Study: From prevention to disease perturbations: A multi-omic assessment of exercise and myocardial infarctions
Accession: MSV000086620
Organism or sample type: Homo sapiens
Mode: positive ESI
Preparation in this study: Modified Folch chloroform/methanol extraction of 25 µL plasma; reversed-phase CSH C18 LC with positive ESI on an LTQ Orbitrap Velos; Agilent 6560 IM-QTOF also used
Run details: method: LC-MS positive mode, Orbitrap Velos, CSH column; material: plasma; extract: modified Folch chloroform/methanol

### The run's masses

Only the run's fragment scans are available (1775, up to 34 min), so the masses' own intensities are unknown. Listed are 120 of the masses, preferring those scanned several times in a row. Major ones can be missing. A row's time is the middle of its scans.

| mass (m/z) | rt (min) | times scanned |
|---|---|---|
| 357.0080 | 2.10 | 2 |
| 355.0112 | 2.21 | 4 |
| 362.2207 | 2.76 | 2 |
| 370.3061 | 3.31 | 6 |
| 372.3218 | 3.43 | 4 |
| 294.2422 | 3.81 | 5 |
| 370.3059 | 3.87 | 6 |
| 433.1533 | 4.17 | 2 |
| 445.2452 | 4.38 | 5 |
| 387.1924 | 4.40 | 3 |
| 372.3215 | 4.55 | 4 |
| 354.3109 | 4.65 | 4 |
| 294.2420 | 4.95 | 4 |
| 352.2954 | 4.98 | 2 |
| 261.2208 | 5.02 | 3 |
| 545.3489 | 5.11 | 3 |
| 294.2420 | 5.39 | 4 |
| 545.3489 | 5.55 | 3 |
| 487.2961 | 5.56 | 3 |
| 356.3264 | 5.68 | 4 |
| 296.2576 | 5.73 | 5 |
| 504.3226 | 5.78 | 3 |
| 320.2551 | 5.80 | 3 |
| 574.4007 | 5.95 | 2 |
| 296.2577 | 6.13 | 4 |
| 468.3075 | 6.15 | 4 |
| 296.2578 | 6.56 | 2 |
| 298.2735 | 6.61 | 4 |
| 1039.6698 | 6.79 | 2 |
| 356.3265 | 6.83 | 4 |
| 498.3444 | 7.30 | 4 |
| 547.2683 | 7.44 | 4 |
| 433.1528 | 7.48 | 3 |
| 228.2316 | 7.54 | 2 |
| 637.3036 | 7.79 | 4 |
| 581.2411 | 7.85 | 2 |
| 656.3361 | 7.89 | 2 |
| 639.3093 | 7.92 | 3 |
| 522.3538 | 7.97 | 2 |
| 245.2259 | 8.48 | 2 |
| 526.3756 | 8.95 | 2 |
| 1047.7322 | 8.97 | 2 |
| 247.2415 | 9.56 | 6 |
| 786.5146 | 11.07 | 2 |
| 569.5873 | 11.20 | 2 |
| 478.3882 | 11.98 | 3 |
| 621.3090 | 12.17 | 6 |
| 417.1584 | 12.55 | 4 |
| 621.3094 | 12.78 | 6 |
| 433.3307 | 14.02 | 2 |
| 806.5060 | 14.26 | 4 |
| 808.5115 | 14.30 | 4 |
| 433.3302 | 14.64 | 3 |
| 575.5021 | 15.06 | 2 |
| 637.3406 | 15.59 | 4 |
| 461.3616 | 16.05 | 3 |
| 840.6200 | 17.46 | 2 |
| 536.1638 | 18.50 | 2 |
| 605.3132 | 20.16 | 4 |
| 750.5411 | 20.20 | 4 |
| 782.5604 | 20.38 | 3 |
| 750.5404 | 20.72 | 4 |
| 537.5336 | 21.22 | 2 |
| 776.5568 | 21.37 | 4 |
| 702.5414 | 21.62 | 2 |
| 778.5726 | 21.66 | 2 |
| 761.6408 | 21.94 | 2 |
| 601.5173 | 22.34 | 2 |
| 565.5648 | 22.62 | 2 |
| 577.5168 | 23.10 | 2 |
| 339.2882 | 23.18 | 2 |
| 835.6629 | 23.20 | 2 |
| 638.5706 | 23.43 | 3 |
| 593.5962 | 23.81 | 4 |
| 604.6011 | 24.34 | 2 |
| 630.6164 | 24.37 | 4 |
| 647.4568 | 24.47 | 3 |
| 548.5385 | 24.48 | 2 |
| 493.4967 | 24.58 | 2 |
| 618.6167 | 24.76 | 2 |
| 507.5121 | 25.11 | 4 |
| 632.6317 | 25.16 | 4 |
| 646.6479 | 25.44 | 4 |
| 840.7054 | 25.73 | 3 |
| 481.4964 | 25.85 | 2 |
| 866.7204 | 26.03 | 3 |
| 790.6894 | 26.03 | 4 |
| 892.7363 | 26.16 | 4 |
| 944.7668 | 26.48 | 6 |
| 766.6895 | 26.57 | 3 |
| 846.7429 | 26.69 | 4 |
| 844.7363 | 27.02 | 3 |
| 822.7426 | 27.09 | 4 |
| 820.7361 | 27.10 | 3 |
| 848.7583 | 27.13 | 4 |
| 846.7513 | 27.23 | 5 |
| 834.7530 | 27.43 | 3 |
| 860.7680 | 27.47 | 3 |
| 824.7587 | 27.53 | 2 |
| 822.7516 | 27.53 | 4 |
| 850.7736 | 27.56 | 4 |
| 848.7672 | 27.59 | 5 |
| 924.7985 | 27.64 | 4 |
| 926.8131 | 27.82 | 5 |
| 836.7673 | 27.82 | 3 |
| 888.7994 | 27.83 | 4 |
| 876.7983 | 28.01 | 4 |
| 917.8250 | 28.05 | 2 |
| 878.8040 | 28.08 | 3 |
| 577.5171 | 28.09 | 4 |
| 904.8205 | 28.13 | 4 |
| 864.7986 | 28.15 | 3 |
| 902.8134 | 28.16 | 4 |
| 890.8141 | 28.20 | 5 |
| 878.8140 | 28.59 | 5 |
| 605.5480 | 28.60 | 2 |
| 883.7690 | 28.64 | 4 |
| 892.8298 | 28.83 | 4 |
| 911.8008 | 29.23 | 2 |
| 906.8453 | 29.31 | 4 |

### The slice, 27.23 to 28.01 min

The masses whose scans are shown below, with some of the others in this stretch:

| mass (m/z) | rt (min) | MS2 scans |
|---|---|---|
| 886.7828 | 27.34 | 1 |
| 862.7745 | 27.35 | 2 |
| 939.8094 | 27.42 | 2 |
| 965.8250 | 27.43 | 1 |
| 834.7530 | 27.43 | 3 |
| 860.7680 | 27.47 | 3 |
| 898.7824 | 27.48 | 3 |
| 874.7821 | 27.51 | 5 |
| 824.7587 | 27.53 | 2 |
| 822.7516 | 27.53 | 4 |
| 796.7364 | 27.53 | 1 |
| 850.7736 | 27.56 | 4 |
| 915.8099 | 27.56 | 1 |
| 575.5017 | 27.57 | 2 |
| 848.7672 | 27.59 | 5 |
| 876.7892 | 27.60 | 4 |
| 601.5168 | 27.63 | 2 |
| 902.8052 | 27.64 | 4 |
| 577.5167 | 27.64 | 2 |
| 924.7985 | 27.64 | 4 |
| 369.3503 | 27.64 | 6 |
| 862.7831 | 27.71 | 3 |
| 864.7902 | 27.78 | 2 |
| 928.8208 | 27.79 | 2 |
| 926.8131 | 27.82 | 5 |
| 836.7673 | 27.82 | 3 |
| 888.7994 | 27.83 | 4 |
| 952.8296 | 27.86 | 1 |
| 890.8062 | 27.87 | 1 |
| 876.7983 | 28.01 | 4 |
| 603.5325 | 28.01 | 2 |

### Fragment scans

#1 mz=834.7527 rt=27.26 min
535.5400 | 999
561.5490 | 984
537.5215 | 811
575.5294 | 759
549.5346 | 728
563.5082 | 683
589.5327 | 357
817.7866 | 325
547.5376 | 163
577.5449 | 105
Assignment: Tentative composition C52H100NO6+.

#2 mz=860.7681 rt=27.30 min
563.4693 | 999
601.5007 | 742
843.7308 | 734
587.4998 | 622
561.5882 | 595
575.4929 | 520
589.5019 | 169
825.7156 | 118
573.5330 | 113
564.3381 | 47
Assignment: Composition C54H102NO6+; not identified further.

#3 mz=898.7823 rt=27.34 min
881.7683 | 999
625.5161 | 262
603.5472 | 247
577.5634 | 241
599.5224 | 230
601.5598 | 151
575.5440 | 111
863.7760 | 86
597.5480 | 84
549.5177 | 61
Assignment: Composition C57H104NO6+; not identified further.

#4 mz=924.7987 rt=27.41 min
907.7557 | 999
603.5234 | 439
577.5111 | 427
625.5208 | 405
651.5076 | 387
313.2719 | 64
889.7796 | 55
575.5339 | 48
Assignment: Composition C59H106NO6+; not identified further. A better scan would help confirm this.

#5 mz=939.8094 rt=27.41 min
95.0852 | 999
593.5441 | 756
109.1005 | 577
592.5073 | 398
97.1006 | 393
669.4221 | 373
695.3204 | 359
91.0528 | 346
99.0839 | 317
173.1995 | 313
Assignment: Tentative composition C59H107N2O6+. This ion alone may not settle the call.

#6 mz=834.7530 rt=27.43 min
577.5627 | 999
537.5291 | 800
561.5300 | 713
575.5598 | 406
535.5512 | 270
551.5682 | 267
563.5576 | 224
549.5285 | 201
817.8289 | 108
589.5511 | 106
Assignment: Composition C52H100NO6+; not identified further. A better scan would help confirm this.

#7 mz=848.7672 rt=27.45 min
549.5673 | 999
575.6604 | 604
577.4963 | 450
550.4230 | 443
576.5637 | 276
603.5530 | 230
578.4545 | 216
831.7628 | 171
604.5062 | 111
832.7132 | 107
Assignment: Tentative composition C53H102NO6+.

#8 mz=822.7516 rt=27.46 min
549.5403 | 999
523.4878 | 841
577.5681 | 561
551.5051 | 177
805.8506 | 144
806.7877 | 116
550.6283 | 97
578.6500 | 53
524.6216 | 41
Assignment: Tentative composition C51H100NO6+.

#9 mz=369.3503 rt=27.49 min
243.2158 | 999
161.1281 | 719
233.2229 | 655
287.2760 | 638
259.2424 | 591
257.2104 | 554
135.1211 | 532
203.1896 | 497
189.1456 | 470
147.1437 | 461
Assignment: Composition C27H45+; not identified further. A better scan would help confirm this. Much of the strong signal is not assigned to this ion.

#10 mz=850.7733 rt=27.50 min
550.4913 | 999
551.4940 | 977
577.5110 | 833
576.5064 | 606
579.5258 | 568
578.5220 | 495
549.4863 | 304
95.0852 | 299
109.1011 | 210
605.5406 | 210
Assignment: Composition C53H102NO6+; not identified further. The selected precursor is its M+2 isotope peak.

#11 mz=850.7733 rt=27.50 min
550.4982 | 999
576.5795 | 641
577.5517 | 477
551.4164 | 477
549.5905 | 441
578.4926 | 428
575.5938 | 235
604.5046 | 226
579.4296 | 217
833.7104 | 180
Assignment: Tentative composition C53H102NO6+. The selected precursor is its M+2 isotope peak.

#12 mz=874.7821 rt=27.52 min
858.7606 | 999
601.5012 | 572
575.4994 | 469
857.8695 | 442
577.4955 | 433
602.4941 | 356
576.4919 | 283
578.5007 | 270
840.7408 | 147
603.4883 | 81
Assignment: Composition C55H104NO6+; not identified further.

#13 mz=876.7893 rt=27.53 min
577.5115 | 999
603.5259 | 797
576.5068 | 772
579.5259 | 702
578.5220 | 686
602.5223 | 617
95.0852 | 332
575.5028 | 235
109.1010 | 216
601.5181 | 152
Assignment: Composition C55H104NO6+; not identified further. The selected precursor is its M+2 isotope peak.

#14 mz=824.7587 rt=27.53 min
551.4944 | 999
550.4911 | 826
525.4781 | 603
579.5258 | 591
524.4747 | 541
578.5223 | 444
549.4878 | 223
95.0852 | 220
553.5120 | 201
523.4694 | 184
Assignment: Tentative composition C51H100NO6+. The selected precursor is its M+2 isotope peak.

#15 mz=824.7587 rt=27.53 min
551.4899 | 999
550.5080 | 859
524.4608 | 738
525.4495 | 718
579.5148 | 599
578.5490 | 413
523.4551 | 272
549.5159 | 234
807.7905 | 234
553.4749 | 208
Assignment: Tentative composition C51H100NO6+. The selected precursor is its M+2 isotope peak.

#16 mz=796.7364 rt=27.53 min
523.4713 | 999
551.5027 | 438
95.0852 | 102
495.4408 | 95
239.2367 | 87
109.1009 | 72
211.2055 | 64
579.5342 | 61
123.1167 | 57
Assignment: Level 3: TG 46:0 | C49H94O6 | [M+NH4]+.
Peaks: 95.0852: C7H11+ | 109.1009: C8H13+ | 123.1167: C9H15+ | 211.2055: C14H27O+ | 239.2367: C16H31O+ | 495.4408: C31H59O4+ | 523.4713: C33H63O4+ | 551.5027: C35H67O4+ | 579.5342: C37H71O4+

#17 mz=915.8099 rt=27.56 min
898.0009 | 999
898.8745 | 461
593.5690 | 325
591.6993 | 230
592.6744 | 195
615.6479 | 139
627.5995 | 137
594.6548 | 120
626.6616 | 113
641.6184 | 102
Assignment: Tentative composition C57H107N2O6+. This ion alone may not settle the call.

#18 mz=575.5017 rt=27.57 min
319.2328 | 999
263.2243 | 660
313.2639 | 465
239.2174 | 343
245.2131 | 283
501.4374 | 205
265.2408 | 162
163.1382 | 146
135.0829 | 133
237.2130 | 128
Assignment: Tentative composition C37H67O4+. Much of the strong signal is not assigned to this ion.

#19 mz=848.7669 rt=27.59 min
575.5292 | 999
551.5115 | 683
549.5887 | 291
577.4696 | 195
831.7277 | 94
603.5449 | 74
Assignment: Tentative composition C53H102NO6+.

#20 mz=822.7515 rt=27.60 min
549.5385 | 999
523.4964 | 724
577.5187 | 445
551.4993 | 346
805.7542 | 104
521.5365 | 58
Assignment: Tentative composition C51H100NO6+. A better scan would help confirm this.

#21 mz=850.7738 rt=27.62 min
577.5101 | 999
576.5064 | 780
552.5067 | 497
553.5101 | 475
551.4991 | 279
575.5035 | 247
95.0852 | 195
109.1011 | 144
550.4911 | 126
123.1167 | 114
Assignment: Composition C53H102NO6+; not identified further. The selected precursor is its M+2 isotope peak.

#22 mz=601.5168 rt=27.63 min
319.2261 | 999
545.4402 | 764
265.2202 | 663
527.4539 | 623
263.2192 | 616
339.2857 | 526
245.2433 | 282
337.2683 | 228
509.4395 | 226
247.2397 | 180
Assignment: Tentative composition C39H69O4+.

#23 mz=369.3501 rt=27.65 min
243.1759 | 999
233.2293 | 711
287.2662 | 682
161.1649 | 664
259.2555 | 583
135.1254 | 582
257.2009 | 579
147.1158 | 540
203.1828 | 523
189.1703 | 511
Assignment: Composition C27H45+; not identified further. A better scan would help confirm this. Much of the strong signal is not assigned to this ion.

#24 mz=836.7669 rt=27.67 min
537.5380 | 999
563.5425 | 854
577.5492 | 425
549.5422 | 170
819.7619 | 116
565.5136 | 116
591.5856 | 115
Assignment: Tentative composition C52H102NO6+. A better scan would help confirm this.

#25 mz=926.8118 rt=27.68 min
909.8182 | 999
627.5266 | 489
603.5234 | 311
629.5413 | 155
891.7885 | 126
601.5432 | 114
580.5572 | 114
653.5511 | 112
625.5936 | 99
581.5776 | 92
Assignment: Tentative composition C59H108NO6+.

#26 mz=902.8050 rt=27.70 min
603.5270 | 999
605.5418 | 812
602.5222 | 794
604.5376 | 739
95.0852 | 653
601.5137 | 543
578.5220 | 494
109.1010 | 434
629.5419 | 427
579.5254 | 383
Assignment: Composition C57H106NO6+; not identified further. The selected precursor is its M+2 isotope peak.

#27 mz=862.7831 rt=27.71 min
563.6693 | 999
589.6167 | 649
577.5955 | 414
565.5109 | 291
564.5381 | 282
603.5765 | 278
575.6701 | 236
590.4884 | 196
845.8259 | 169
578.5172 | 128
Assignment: Tentative composition C54H104NO6+.

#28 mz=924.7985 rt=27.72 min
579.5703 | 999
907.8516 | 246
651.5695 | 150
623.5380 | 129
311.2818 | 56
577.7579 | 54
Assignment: Tentative composition C59H106NO6+. Class: Glycerolipids.
Peaks: 579.5703: C38H75O3+ | 623.5380: C42H71O3+ | 651.5695: C44H75O3+

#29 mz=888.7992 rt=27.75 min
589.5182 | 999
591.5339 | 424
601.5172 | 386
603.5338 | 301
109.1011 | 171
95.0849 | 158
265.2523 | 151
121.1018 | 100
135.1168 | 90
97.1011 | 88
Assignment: triacylglycerol; TG 53:3; C56H102O6; [M+NH4]+.
Peaks: 95.0849: C7H11+ | 97.1011: C7H13+ | 109.1011: C8H13+ | 121.1018: C9H13+ | 135.1168: C10H15+ | 265.2523: C18H33O+ | 589.5182: C38H69O4+ | 591.5339: C38H71O4+ | 601.5172: C39H69O4+ | 603.5338: C39H71O4+

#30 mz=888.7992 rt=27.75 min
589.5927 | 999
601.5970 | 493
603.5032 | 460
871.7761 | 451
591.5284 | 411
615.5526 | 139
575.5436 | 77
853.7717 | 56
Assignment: Tentative composition C56H106NO6+.

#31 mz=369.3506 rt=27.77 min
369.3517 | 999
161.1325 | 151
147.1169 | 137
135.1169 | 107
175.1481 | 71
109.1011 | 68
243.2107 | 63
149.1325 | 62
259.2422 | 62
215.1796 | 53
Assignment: Composition C27H45+; not identified further. Class: Steroids and steroid derivatives.
Peaks: 109.1011: C8H13+ | 135.1169: C10H15+ | 147.1169: C11H15+ | 149.1325: C11H17+ | 161.1325: C12H17+ | 175.1481: C13H19+ | 215.1796: C16H23+ | 243.2107: C18H27+ | 259.2422: C19H31+ | 369.3517: C27H45+ (precursor)

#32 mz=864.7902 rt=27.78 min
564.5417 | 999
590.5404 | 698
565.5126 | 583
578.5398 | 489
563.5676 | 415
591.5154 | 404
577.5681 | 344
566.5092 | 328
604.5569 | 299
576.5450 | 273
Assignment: Tentative composition C54H104NO6+. The selected precursor is its M+2 isotope peak.

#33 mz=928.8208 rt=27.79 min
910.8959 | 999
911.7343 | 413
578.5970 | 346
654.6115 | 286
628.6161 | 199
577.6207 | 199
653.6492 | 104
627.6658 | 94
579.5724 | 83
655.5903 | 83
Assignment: Tentative composition C59H108NO6+. The selected precursor is its M+2 isotope peak.

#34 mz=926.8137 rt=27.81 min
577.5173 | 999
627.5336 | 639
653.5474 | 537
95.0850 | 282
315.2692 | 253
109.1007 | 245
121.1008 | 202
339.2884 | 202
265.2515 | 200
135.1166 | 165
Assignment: Lipid: TG 56:5 (C59H104O6, [M+NH4]+).
Peaks: 95.0850: C7H11+ | 109.1007: C8H13+ | 121.1008: C9H13+ | 135.1166: C10H15+ | 265.2515: C18H33O+ | 339.2884: C21H39O3+ | 577.5173: C37H69O4+ | 627.5336: C41H71O4+

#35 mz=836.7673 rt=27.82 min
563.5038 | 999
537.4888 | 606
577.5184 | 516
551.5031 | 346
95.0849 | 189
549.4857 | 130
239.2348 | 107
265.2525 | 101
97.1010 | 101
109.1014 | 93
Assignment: [M+NH4]+ of TG 49:1, C52H98O6 (rule-based lipid annotation).
Peaks: 95.0849: C7H11+ | 97.1010: C7H13+ | 109.1014: C8H13+ | 265.2525: C18H33O+ | 537.4888: C34H65O4+ | 549.4857: C35H65O4+ | 551.5031: C35H67O4+ | 563.5038: C36H67O4+ | 577.5184: C37H69O4+

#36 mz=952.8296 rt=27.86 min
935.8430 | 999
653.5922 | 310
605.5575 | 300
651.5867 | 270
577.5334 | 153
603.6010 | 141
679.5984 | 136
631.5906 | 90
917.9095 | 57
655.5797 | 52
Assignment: Tentative composition C61H110NO6+.

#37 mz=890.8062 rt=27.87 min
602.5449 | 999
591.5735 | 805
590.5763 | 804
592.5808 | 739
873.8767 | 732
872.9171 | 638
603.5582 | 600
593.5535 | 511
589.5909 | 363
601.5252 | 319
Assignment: Tentative composition C56H106NO6+. The selected precursor is its M+2 isotope peak.

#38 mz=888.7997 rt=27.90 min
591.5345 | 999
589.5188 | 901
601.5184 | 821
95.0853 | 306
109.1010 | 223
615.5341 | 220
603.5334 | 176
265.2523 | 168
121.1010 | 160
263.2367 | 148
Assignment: Level 3: TG 53:3 | C56H102O6 | [M+NH4]+.
Peaks: 95.0853: C7H11+ | 109.1010: C8H13+ | 121.1010: C9H13+ | 263.2367: C18H31O+ | 265.2523: C18H33O+ | 589.5188: C38H69O4+ | 591.5345: C38H71O4+ | 601.5184: C39H69O4+ | 603.5334: C39H71O4+ | 615.5341: C40H71O4+

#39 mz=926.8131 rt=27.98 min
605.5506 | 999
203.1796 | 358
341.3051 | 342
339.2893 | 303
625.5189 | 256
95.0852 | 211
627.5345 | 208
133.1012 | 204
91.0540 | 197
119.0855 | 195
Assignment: [M+NH4]+ of TG 56:5, C59H104O6 (rule-based lipid annotation).
Peaks: 91.0540: C7H7+ | 95.0852: C7H11+ | 119.0855: C9H11+ | 133.1012: C10H13+ | 203.1796: C15H23+ | 339.2893: C21H39O3+ | 341.3051: C21H41O3+ | 605.5506: C39H73O4+ | 625.5189: C41H69O4+ | 627.5345: C41H71O4+

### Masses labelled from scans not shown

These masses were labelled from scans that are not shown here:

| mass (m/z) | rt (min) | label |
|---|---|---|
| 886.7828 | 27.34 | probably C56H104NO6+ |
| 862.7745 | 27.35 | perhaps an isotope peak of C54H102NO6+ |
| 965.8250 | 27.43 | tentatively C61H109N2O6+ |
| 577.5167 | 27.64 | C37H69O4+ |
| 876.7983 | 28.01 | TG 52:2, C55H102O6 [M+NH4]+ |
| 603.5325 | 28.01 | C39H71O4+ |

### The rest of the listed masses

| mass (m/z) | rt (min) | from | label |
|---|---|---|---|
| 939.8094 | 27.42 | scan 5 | tentatively C59H107N2O6+ |
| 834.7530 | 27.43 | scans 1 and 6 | tentatively C52H100NO6+ |
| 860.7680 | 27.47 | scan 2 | probably C54H102NO6+ |
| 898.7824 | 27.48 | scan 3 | probably C57H104NO6+ |
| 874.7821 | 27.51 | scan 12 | probably C55H104NO6+ |
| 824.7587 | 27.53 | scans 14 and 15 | perhaps an isotope peak of C51H100NO6+ |
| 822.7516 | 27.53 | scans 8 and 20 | tentatively C51H100NO6+ |
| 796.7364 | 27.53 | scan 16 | TG 46:0, C49H94O6 [M+NH4]+ |
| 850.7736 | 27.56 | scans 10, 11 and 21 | perhaps an isotope peak of C53H102NO6+ |
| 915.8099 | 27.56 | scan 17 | tentatively C57H107N2O6+ |
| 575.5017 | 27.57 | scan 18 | tentatively C37H67O4+ (the spectrum may be mixed) |
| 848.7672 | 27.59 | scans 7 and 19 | tentatively C53H102NO6+ |
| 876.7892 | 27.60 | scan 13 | perhaps an isotope peak of C55H104NO6+ |
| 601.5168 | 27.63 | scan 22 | tentatively C39H69O4+ |
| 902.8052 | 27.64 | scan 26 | perhaps an isotope peak of C57H106NO6+ |
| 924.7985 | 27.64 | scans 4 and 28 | probably C59H106NO6+ |
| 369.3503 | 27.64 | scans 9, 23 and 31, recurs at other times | probably C27H45+ (the spectrum may be mixed) (perhaps background, or a peak's tail) |
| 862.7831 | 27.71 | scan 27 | tentatively C54H104NO6+ |
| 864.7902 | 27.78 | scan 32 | perhaps an isotope peak of C54H104NO6+ |
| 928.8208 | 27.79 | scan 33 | perhaps an isotope peak of C59H108NO6+ |
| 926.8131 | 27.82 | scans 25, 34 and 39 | TG 56:5, C59H104O6 [M+NH4]+ |
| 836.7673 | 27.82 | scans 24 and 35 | TG 49:1, C52H98O6 [M+NH4]+ |
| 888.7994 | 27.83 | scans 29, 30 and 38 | TG 53:3, C56H102O6 [M+NH4]+ |
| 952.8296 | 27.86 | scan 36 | tentatively C61H110NO6+ |
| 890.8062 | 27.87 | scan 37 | perhaps an isotope peak of C56H106NO6+ |